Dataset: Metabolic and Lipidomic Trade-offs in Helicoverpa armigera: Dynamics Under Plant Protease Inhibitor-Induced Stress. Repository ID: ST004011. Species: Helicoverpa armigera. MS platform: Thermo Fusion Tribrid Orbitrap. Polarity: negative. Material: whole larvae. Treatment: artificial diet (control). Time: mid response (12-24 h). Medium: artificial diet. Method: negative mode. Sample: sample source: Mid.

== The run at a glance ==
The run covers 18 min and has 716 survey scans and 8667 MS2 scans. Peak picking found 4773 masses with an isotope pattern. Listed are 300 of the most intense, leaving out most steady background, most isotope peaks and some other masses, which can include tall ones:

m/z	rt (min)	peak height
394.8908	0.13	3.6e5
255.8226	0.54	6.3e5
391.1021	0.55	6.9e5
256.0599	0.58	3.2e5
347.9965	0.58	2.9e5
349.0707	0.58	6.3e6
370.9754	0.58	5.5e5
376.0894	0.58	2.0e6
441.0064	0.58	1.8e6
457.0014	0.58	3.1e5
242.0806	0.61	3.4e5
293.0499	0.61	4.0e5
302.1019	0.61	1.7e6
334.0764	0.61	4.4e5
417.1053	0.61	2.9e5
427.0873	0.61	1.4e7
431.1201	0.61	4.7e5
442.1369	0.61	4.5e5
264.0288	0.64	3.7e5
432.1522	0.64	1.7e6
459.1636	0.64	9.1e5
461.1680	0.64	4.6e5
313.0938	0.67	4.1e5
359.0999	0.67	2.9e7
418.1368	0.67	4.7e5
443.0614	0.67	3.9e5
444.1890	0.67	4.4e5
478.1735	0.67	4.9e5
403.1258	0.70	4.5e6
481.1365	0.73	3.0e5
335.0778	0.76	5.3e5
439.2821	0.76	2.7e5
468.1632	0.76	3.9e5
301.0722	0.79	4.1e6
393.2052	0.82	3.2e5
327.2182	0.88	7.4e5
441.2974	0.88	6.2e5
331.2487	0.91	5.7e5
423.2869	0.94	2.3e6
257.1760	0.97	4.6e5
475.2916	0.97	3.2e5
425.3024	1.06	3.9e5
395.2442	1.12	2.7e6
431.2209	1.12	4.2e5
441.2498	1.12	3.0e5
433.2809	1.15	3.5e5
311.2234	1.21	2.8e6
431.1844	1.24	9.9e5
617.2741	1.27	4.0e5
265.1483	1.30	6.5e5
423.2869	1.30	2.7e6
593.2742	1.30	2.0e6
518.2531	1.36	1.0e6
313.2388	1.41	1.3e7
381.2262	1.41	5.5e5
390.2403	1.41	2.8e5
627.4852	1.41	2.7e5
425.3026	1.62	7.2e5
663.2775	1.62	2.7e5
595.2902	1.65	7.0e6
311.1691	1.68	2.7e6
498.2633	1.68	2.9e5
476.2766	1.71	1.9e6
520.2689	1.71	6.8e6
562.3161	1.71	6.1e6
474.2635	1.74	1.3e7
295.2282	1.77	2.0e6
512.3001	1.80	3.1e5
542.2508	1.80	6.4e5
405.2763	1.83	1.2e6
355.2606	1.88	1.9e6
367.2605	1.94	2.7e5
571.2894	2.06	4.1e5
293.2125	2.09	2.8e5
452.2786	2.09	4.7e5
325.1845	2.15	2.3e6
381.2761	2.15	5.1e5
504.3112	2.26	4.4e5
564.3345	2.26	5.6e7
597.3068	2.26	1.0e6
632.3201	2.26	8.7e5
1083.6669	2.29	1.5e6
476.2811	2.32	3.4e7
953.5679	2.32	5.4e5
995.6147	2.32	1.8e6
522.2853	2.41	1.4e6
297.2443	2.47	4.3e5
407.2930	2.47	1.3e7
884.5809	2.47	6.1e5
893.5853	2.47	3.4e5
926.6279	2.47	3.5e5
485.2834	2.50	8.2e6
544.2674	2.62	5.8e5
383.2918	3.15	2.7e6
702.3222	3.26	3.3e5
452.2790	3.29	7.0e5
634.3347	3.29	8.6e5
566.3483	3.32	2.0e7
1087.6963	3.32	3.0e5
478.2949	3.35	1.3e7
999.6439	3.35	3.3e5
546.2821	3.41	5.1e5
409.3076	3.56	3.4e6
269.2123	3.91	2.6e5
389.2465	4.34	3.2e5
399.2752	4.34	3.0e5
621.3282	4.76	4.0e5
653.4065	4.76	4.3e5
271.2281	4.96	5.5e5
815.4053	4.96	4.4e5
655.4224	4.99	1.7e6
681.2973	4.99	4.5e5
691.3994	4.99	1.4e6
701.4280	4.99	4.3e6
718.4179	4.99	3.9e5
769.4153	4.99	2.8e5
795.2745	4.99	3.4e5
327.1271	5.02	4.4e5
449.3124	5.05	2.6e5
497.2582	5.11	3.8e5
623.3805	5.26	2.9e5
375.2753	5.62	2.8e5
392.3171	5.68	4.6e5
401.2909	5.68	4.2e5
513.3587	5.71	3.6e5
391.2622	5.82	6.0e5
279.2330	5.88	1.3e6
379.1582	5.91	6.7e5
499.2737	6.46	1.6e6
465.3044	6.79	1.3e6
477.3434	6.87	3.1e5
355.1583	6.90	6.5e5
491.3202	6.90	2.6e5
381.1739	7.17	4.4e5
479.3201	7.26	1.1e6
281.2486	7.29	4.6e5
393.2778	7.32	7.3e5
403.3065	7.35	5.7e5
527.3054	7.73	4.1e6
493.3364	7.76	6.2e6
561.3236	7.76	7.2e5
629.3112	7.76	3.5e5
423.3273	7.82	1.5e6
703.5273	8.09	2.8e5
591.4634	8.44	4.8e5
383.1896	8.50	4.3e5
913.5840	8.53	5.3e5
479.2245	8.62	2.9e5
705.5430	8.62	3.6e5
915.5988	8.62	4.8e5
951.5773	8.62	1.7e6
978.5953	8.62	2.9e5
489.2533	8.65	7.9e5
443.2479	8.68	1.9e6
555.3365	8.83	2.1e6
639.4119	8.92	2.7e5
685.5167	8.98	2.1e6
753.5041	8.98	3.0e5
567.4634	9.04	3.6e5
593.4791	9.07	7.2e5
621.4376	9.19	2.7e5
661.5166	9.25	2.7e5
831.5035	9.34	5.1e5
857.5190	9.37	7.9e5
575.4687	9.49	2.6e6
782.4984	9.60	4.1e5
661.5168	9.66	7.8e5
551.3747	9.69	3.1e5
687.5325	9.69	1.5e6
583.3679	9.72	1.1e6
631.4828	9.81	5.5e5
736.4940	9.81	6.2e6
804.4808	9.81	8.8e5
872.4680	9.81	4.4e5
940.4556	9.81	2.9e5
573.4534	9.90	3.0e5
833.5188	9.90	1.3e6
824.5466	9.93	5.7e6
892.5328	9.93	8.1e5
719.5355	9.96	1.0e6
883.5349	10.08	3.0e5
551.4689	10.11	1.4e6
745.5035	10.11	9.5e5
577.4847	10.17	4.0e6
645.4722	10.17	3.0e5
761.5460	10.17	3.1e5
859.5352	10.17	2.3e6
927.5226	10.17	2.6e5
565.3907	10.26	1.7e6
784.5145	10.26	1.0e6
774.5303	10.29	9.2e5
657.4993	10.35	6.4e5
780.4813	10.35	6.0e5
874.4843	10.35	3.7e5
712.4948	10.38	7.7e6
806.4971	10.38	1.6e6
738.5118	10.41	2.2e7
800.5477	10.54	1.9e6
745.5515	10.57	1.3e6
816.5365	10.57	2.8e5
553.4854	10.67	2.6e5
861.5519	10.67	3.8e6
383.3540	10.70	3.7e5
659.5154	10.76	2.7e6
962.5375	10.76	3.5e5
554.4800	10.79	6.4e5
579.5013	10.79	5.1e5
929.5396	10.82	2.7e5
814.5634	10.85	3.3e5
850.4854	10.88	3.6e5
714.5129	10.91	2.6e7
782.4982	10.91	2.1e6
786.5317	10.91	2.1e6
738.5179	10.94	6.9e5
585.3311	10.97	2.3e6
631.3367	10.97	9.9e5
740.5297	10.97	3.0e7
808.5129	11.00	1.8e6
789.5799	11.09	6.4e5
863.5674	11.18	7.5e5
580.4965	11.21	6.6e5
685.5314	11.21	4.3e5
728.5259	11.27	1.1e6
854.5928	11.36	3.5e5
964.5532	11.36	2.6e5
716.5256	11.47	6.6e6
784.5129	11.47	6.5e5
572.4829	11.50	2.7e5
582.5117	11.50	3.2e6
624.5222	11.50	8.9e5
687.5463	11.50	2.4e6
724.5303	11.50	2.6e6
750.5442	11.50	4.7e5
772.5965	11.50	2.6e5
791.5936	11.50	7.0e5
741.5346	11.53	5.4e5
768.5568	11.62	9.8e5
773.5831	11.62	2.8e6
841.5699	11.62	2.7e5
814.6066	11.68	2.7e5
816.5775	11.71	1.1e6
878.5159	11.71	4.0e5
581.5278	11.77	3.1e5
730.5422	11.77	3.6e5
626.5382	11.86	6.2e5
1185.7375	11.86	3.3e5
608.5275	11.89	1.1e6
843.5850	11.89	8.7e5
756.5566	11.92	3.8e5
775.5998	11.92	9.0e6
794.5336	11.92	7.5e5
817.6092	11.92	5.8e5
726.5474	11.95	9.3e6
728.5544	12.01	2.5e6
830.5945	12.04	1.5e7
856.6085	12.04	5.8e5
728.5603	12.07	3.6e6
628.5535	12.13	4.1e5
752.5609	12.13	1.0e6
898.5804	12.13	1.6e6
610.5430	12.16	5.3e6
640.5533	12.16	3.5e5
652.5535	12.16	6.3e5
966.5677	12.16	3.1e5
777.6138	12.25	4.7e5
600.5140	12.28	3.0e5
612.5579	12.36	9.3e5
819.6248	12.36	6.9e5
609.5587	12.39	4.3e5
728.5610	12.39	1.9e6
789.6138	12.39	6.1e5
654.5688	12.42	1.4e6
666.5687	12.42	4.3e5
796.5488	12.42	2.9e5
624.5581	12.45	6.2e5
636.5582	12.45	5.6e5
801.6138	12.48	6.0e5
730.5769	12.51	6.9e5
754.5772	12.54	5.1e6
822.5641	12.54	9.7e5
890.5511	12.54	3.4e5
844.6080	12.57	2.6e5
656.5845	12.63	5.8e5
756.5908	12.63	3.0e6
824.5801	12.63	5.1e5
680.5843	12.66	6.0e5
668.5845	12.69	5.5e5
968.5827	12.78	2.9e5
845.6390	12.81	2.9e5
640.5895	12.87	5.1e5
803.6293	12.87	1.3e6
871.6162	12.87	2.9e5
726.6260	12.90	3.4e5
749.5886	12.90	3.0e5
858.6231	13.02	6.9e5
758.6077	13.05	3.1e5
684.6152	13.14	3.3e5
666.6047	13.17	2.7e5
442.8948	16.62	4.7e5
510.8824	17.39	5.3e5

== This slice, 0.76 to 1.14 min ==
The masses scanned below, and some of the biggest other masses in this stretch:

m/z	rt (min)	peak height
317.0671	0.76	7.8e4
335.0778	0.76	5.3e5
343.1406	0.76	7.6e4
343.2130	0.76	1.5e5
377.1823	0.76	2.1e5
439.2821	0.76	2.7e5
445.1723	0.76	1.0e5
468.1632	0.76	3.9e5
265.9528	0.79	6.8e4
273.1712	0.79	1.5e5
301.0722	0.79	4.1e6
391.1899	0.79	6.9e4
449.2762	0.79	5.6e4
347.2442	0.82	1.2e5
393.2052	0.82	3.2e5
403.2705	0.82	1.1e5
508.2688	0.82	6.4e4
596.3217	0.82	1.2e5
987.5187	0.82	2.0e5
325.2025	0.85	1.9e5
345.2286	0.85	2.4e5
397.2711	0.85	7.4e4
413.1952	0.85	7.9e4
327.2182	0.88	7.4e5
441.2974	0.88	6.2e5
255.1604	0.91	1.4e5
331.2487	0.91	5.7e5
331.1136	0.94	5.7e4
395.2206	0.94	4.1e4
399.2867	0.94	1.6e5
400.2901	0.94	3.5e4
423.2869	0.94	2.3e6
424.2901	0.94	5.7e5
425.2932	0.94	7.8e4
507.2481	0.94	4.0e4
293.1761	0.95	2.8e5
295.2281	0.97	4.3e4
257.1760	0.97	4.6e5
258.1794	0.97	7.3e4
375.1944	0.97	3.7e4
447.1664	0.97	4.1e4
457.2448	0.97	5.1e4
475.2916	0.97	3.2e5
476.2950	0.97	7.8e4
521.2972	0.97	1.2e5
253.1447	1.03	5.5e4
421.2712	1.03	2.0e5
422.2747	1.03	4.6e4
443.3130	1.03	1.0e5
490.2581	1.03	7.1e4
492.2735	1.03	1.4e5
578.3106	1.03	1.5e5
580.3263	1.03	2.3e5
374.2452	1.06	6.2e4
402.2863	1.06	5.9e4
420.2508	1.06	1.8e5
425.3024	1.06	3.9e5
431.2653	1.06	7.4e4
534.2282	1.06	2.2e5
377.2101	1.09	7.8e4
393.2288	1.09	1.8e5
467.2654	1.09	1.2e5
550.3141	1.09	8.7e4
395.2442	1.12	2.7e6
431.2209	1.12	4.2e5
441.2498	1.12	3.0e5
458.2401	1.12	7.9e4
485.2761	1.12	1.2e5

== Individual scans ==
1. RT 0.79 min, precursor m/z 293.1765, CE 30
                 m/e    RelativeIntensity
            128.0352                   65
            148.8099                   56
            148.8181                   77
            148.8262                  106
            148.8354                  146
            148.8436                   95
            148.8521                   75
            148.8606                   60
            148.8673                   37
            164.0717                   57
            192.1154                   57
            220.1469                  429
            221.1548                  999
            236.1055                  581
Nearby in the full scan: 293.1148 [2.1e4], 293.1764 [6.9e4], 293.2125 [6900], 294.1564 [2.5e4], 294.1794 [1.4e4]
Ion formula probably C17H25O4-. Another ion of the same compound would help confirm this. (p = 0.89).
Peaks: m/z 236.1055 C13H16O4-• | m/z 221.1548 C14H21O2- (C3H4O2 lost) | m/z 220.1469 C14H20O2-•

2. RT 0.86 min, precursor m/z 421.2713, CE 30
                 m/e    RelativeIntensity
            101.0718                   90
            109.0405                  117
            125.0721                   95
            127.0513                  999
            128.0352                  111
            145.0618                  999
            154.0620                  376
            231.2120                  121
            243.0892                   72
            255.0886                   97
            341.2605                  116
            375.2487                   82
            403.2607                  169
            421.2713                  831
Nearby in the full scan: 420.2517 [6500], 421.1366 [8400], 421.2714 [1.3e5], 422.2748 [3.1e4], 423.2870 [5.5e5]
C23H37N2O5-; most likely C23H38N2O5 as [M-H]-. No structure assigned. (p = 0.96).
Peaks: m/z 421.2713 C23H37N2O5- precursor | m/z 403.2607 C23H35N2O4- (H2O lost) | m/z 341.2605 C22H33N2O- (CH4O4 lost) | m/z 231.2120 C17H27- | m/z 145.0618 C5H9N2O3- | m/z 128.0352 C5H6NO3- | m/z 127.0513 C5H7N2O2- | m/z 125.0721 C6H9N2O- | m/z 109.0405 C5H5N2O- | m/z 101.0718 C4H9N2O-

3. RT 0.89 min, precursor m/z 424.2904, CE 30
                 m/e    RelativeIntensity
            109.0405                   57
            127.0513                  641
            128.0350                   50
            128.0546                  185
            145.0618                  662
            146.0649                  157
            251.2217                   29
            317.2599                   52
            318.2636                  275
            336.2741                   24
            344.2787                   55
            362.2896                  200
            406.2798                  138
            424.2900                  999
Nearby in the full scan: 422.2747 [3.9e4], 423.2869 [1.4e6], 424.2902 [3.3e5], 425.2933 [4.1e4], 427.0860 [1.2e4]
C23H39N2O5-; most likely C23H40N2O5 as [M-H]-. No structure assigned. The selected precursor is its M+1 isotope peak. (p = 0.92)

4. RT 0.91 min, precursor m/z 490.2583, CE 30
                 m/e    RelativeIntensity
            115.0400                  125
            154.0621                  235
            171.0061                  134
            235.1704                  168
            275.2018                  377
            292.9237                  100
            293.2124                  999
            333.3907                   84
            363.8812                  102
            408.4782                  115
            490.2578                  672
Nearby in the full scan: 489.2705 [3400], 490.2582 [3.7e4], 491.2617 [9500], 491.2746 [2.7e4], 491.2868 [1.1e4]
The ion is C23H41NO8P-. (p = 1.00).
Peaks: m/z 490.2578 C23H41NO8P- precursor | m/z 293.2124 C18H29O3- | m/z 275.2018 C18H27O2- | m/z 235.1704 C15H23O2- | m/z 171.0061 C3H8O6P- | m/z 115.0400 C5H7O3-

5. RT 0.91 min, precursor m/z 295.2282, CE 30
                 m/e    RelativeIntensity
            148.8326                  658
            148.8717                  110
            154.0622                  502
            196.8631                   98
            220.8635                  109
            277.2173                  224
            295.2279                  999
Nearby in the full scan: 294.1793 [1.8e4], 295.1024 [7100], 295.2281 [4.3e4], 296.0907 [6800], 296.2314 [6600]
Ion formula probably C18H31O3-. A better scan would help confirm this.

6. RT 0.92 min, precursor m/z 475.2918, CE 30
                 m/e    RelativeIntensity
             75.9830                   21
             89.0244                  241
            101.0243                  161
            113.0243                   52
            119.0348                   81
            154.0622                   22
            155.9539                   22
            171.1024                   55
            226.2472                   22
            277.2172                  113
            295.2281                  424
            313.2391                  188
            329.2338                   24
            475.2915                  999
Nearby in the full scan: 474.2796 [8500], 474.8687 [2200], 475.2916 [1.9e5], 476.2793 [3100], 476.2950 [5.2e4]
C24H43O9-; most likely C24H44O9 as [M-H]-. No structure assigned. (p = 0.99). Likely class: Fatty Acyls.
Structure candidates for C24H44O9 [M-H]-, most likely first: CCCCCC=CCC(OC1OC(CO)C(O)C(O)C1O)C(O)CCCCCCCC(=O)O (in silico): 0.07 | CCCCCC=CCC(O)C(CCCCCCCC(=O)O)OC1OC(CO)C(O)C(O)C1O (in silico): 0.03 | none of these: 0.90
Peaks: m/z 475.2915 C24H43O9- precursor | m/z 329.2338 C18H33O5- | m/z 313.2391 C18H33O4- | m/z 295.2281 C18H31O3- | m/z 277.2172 C18H29O2- | m/z 171.1024 C9H15O3- | m/z 119.0348 C4H7O4- | m/z 113.0243 C5H5O3- | m/z 101.0243 C4H5O3- | m/z 89.0244 C3H5O3-

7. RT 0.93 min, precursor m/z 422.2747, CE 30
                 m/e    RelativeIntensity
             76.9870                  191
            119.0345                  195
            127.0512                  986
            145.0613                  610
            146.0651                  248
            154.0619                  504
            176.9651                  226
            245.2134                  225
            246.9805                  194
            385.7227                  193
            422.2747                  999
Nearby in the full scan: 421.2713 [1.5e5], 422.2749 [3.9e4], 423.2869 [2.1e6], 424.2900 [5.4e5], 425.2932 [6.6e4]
C23H37N2O5-; most likely C23H38N2O5 as [M-H]-. No structure assigned. The selected precursor is its M+1 isotope peak. (p = 0.91)

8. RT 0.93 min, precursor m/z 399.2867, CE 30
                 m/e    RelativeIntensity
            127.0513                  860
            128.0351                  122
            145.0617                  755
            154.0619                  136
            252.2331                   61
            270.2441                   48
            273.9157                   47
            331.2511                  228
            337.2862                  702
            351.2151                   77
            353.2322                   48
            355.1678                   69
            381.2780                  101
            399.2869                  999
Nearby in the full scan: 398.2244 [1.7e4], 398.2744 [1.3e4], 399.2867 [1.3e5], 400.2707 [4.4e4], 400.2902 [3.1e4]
C21H39N2O5-; most likely C21H40N2O5 as [M-H]-. No structure assigned. (p = 0.98).
Structure candidates for C21H40N2O5 [M-H]-, most likely first: NC(=O)CCC(NC(=O)CCCCCCCCCCCCCCCO)C(=O)O (in silico): 0.05 | CCCCCCCCC(O)CCCCCCC(=O)NC(CCC(N)=O)C(=O)O (in silico): 0.04 | CCCCCCC(O)CCCCCCCCC(=O)NC(CCC(N)=O)C(=O)O (in silico): 0.03 | none of these: 0.88
Peaks: m/z 399.2869 C21H39N2O5- precursor | m/z 381.2780 C21H37N2O4- (H2O lost) | m/z 353.2322 C20H33O5- (CH6N2 lost) | m/z 337.2862 C20H37N2O2- (CH2O3 lost) | m/z 270.2441 C16H32NO2- | m/z 252.2331 C16H30NO- | m/z 145.0617 C5H9N2O3- | m/z 128.0351 C5H6NO3- | m/z 127.0513 C5H7N2O2-

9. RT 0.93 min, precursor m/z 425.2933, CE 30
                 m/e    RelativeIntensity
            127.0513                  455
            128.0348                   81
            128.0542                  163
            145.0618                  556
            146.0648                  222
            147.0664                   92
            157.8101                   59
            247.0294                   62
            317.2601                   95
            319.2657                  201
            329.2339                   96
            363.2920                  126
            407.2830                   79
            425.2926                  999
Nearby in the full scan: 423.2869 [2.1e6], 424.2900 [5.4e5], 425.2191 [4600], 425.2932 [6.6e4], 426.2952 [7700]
C23H39N2O5-; most likely C23H40N2O5 as [M-H]-. No structure assigned. The selected precursor is its M+2 isotope peak. (p = 0.75)

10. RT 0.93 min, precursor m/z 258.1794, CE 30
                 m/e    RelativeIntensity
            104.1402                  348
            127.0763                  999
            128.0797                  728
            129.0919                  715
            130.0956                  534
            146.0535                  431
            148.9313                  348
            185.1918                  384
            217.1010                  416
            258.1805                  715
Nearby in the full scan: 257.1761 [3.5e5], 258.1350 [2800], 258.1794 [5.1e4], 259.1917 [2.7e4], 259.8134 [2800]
The ion is C14H25O4-. The selected precursor is its M+1 isotope peak.

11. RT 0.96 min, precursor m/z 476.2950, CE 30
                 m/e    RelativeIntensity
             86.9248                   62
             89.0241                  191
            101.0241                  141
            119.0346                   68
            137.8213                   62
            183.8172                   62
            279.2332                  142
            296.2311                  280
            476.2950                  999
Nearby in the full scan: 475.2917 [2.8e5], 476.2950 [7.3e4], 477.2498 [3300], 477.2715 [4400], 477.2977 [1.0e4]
C24H43O9-; most likely C24H44O9 as [M-H]-. No structure assigned. (p = 0.92) Likely class: Fatty Acyls. The selected precursor is its M+1 isotope peak.

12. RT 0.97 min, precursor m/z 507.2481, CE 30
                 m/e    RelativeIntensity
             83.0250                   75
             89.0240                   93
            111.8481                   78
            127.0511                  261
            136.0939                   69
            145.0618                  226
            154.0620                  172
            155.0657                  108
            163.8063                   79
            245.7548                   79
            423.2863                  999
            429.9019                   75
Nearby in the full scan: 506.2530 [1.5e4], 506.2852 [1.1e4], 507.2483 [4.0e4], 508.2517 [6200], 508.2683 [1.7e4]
No formula scored well. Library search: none.

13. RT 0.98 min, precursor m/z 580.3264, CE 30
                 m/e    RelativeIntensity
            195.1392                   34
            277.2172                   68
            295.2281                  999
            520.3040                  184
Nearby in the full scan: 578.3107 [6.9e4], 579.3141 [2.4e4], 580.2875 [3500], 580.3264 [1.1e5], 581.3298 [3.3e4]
A weak lead: LPC 18:2;O, C26H50NO8P, [M+HCOO]-. (p = 0.95).
Peaks: m/z 520.3040 C25H47NO8P- (C2H4O2 lost) | m/z 295.2281 C18H31O3- | m/z 277.2172 C18H29O2-

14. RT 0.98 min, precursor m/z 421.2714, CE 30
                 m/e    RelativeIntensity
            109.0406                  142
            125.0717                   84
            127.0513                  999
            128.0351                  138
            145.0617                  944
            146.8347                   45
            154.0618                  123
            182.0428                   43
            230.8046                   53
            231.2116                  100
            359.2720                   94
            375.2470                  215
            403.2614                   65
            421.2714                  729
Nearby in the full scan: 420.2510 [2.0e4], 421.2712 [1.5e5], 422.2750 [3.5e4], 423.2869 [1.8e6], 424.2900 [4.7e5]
The ion is C23H37N2O5-. (p = 0.98).
Peaks: m/z 421.2714 C23H37N2O5- precursor | m/z 403.2614 C23H35N2O4- (H2O lost) | m/z 359.2720 C22H35N2O2- (CH2O3 lost) | m/z 231.2116 C17H27- | m/z 145.0617 C5H9N2O3- | m/z 128.0351 C5H6NO3- | m/z 127.0513 C5H7N2O2- | m/z 125.0717 C6H9N2O- | m/z 109.0406 C5H5N2O-

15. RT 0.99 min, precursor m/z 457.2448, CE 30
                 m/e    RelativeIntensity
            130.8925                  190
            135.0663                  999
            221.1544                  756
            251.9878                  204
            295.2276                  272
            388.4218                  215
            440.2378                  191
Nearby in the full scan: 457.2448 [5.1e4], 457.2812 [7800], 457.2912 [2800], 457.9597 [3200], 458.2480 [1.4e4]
Ion formula probably C23H37O9-. Another ion of the same compound would help confirm this. (p = 0.63).
Peaks: m/z 295.2276 C18H31O3- | m/z 221.1544 C14H21O2- | m/z 135.0663 C5H11O4-

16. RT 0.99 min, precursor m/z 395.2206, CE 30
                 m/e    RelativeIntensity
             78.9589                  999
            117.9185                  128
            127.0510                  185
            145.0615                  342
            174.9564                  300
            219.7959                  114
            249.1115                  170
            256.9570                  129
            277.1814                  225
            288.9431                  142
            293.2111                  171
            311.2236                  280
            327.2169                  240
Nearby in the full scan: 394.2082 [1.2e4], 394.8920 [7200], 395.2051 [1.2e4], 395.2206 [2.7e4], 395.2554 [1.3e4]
Ion formula probably C18H36O7P-. The spectrum may be mixed.

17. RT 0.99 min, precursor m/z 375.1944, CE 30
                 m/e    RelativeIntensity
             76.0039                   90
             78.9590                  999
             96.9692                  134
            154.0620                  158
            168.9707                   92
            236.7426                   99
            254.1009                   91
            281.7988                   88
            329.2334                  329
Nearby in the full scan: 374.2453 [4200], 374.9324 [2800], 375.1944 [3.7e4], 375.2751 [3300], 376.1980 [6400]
C18H32O6P-; most likely C18H33O6P as [M-H]-. No structure assigned. A better scan would help confirm this. (p = 0.86).
Peaks: m/z 96.9692 H2O4P- | m/z 78.9590 O3P-

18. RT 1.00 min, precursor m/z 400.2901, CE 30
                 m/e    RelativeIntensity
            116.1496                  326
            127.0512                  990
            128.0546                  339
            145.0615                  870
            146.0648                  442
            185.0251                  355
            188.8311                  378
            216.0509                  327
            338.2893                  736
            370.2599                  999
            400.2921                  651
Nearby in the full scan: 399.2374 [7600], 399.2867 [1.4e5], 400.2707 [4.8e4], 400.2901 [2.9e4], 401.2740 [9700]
The ion is C21H39N2O5-. The selected precursor is its M+1 isotope peak. The spectrum may be mixed.

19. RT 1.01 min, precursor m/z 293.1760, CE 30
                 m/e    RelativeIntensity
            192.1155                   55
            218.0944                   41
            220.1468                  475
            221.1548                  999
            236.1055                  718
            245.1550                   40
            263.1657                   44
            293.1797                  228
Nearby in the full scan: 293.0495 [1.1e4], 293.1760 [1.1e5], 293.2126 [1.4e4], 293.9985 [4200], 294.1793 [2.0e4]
Formula only (level 4): ion C17H25O4-; adduct uncertain.
Peaks: m/z 263.1657 C16H23O3- (CH2O lost) | m/z 245.1550 C16H21O2- (CH4O2 lost) | m/z 236.1055 C13H16O4-• | m/z 221.1548 C14H21O2- (C3H4O2 lost) | m/z 220.1468 C14H20O2-•

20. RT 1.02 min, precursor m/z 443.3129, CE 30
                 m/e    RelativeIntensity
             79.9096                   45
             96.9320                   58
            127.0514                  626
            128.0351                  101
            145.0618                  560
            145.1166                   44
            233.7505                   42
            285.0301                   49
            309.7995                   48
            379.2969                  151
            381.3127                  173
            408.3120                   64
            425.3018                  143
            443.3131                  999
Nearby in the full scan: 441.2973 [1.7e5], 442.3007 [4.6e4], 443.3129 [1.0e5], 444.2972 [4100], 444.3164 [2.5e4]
Level 3: related to the [M-H]- ion of Gln-DCA, CC(CCC(=O)NC(CCC(N)=O)C(=O)O)C1CCC2C3CCC4CC(O)CCC4(C)C3CC(O)C12C, with -C6H4 (-76.0313 Da). (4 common, 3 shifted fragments) Formula C23H44N2O6, [M-H]-. Treat the relationship as a lead only.
Peaks: m/z 443.3131 C23H43N2O6- precursor | m/z 425.3018 C23H41N2O5- (H2O lost) | m/z 381.3127 C22H41N2O3- (CH2O3 lost) | m/z 379.2969 C22H39N2O3- (CH2O2 + H2O lost) | m/z 145.0618 C5H9N2O3- | m/z 128.0351 C5H6NO3- | m/z 127.0514 C5H7N2O2-

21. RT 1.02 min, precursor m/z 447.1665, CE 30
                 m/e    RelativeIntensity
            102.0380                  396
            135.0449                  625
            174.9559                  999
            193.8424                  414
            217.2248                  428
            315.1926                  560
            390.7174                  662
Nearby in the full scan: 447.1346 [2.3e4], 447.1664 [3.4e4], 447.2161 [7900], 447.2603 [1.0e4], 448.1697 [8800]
Ion formula probably C23H27O9-. The spectrum may be mixed.

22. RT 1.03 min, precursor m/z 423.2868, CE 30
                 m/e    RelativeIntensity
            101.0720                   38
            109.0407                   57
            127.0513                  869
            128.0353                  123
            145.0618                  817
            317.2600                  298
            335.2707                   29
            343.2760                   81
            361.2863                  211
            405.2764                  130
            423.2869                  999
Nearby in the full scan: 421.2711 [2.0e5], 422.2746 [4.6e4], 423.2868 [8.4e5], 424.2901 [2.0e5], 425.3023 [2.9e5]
The ion is C23H39N2O5-. (p = 1.00).
Peaks: m/z 423.2869 C23H39N2O5- precursor | m/z 405.2764 C23H37N2O4- (H2O lost) | m/z 361.2863 C22H37N2O2- (CH2O3 lost) | m/z 343.2760 C22H35N2O- (CH4O4 lost) | m/z 317.2600 C20H33N2O- | m/z 145.0618 C5H9N2O3- | m/z 128.0353 C5H6NO3- | m/z 127.0513 C5H7N2O2- | m/z 109.0407 C5H5N2O- | m/z 101.0720 C4H9N2O-

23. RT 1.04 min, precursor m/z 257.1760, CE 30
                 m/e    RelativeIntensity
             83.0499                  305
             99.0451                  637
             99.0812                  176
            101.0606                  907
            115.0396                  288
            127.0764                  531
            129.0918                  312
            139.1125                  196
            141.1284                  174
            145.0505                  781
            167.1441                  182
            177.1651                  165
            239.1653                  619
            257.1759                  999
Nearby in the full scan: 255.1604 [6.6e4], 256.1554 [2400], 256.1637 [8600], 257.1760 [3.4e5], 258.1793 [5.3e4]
A weak lead: FA 14:1;O2, C14H26O4, [M-H]-. (p = 0.60).
Peaks: m/z 257.1759 C14H25O4- precursor | m/z 239.1653 C14H23O3- (H2O lost) | m/z 177.1651 C13H21- (CH4O4 lost) | m/z 167.1441 C11H19O- (C3H6O3 lost) | m/z 145.0505 C6H9O4- | m/z 141.1284 C9H17O- | m/z 139.1125 C9H15O- | m/z 129.0918 C7H13O2- | m/z 127.0764 C7H11O2- | m/z 115.0396 C5H7O3- | m/z 101.0606 C5H9O2- | m/z 99.0812 C6H11O- | m/z 99.0451 C5H7O2- | m/z 83.0499 C5H7O-

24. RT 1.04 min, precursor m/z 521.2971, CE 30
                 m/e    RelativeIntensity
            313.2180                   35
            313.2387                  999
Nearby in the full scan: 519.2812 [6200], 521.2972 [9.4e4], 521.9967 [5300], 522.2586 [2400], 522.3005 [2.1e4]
Comes out with scan 6, and together they fit one molecule, C24H44O9, as [M-H]- there and [M+HCOO]- here. That would make the ion C25H45O11-.
Peaks: m/z 313.2387 C18H33O4-

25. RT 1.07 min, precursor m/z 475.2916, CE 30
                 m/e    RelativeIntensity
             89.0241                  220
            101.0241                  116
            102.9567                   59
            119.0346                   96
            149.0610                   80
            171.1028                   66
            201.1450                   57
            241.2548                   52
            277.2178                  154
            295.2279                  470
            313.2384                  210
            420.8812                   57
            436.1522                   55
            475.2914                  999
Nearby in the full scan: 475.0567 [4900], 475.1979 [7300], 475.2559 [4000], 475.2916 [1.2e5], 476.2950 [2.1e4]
C24H43O9-; most likely C24H44O9 as [M-H]-. No structure assigned. (p = 0.95).
Structure candidates for C24H44O9 [M-H]-, most likely first: CCCCCC=CCC(OC1OC(CO)C(O)C(O)C1O)C(O)CCCCCCCC(=O)O (in silico): 0.07 | CCCCCC=CCC(O)C(CCCCCCCC(=O)O)OC1OC(CO)C(O)C(O)C1O (in silico): 0.03 | none of these: 0.90
Peaks: m/z 475.2914 C24H43O9- precursor | m/z 313.2384 C18H33O4- | m/z 295.2279 C18H31O3- | m/z 277.2178 C18H29O2- | m/z 241.2548 C16H33O- | m/z 171.1028 C9H15O3- | m/z 149.0610 C9H9O2- | m/z 119.0346 C4H7O4- | m/z 101.0241 C4H5O3- | m/z 89.0241 C3H5O3-

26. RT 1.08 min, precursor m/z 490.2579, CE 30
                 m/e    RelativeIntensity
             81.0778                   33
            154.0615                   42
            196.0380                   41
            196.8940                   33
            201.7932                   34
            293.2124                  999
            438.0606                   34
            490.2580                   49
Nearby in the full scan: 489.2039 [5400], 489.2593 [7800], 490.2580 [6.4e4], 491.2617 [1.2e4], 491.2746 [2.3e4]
The ion is C23H41NO8P-. (p = 0.99).
Peaks: m/z 490.2580 C23H41NO8P- precursor | m/z 293.2124 C18H29O3- | m/z 196.0380 C5H11NO5P-

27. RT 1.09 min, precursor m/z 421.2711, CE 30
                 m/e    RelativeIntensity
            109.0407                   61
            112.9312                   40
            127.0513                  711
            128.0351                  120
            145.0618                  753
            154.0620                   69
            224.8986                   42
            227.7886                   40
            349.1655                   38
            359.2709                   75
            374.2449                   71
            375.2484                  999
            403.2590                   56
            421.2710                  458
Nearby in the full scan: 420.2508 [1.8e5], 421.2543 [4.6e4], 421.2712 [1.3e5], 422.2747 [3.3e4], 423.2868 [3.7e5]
C23H37N2O5-; most likely C23H38N2O5 as [M-H]-. No structure assigned. (p = 0.95). Likely class: Carboxylic acids and derivatives.
Peaks: m/z 421.2710 C23H37N2O5- precursor | m/z 403.2590 C23H35N2O4- (H2O lost) | m/z 359.2709 C22H35N2O2- (CH2O3 lost) | m/z 145.0618 C5H9N2O3- | m/z 128.0351 C5H6NO3- | m/z 127.0513 C5H7N2O2- | m/z 109.0407 C5H5N2O-

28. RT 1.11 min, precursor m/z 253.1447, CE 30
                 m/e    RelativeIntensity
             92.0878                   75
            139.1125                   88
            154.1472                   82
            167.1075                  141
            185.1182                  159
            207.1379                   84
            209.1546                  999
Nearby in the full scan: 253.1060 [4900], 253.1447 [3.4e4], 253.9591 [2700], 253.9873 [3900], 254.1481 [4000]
The ion is C14H21O4-. (p = 1.00).
Peaks: m/z 209.1546 C13H21O2- (CO2 lost) | m/z 185.1182 C10H17O3- (C4H4O lost) | m/z 167.1075 C10H15O2- (C4H6O2 lost) | m/z 139.1125 C9H15O-

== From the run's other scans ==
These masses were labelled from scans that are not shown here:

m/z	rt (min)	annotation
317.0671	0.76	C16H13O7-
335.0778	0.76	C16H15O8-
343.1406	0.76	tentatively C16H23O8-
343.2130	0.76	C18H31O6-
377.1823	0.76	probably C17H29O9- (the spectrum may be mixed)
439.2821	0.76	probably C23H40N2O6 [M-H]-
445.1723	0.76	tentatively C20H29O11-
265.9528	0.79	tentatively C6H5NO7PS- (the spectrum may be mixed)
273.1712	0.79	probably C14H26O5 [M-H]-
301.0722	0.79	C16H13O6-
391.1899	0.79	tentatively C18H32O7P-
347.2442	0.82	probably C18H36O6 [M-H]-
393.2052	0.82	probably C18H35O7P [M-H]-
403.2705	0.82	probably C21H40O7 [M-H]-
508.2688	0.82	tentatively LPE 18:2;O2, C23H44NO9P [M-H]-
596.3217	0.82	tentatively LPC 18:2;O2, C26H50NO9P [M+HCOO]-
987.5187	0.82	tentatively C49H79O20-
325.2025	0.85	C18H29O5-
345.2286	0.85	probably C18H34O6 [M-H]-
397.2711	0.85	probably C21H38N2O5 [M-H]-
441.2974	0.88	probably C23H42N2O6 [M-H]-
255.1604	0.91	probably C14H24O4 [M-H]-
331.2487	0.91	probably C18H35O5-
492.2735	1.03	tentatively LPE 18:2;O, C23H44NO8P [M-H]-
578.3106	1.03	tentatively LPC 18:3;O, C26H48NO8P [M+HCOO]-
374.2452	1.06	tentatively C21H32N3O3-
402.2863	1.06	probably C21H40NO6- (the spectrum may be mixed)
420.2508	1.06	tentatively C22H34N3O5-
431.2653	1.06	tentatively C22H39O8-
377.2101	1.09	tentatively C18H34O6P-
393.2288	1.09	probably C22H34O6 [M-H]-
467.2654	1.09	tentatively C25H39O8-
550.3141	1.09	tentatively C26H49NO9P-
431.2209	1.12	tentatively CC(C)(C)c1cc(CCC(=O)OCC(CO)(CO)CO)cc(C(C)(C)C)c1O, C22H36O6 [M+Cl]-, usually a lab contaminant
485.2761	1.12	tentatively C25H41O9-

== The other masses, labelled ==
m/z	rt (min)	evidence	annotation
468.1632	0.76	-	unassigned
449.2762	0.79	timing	probably [M+HCOO]- of the molecule that gives 403.2705 (C21H40O7)
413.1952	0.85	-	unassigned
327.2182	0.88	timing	probably [M-H-H2O]- of the molecule that gives 345.2286 (C18H34O6)
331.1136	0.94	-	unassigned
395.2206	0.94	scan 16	tentatively C18H36O7P- (the spectrum may be mixed)
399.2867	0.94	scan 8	probably C21H40N2O5 [M-H]-
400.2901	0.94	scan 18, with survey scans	probably an isotope peak of 399.2867
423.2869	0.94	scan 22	C23H39N2O5-
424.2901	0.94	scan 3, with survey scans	probably an isotope peak of 423.2869
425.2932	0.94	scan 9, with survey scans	probably an isotope peak of 423.2869
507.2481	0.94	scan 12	unassigned
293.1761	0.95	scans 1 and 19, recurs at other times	tentatively C17H25O4- (perhaps background, or a peak's tail)
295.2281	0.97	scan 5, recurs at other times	tentatively C18H31O3- (perhaps background, or a peak's tail)
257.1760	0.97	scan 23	tentatively FA 14:1;O2, C14H26O4 [M-H]-
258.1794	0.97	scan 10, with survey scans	probably an isotope peak of 257.1760
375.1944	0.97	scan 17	probably C18H33O6P [M-H]-
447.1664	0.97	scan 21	tentatively C23H27O9- (the spectrum may be mixed)
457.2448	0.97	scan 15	tentatively C23H37O9-
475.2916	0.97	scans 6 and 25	probably C24H44O9 [M-H]-
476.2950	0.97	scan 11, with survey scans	probably an isotope peak of 475.2916
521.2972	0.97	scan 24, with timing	probably [M+HCOO]- of the molecule that gives 475.2916 (C24H44O9)
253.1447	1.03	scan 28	C14H21O4-
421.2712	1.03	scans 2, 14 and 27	probably C23H38N2O5 [M-H]-
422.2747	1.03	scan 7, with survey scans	probably an isotope peak of 421.2712
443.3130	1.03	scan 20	probably C23H44N2O6 [M-H]-
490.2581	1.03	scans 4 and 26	C23H41NO8P-
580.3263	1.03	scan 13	tentatively LPC 18:2;O, C26H50NO8P [M+HCOO]-
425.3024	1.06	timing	probably [M-H-H2O]- of the molecule that gives 443.3130 (C23H44N2O6)
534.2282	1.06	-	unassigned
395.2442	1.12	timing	probably [M-H]- of the molecule that gives 431.2209 (C22H36O6), usually a lab contaminant
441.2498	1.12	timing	probably [M+HCOO]- of the molecule that gives 431.2209 (C22H36O6), usually a lab contaminant
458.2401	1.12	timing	probably [M+NO3]- of the molecule that gives 431.2209 (C22H36O6), usually a lab contaminant

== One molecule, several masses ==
- At 0.82 min, 2 masses probably come from one molecule, C21H40O7: 403.2705 [M-H]- and 449.2762 [M+HCOO]-.
- At 0.85 min, 2 masses probably come from one molecule, C18H34O6: 345.2286 [M-H]- and 327.2182 [M-H-H2O]-.
- At 0.97 min, 2 masses probably come from one molecule, C24H44O9: 475.2916 [M-H]- and 521.2972 [M+HCOO]-.
- At 1.03 min, 2 masses probably come from one molecule, C23H44N2O6: 443.3130 [M-H]- and 425.3024 [M-H-H2O]-.
- At 1.12 min, 4 masses probably come from one molecule, tentatively CC(C)(C)c1cc(CCC(=O)OCC(CO)(CO)CO)cc(C(C)(C)C)c1O (C22H36O6), usually a lab contaminant: 431.2209 [M+Cl]-, 395.2442 [M-H]-, 441.2498 [M+HCOO]- and 458.2401 [M+NO3]-.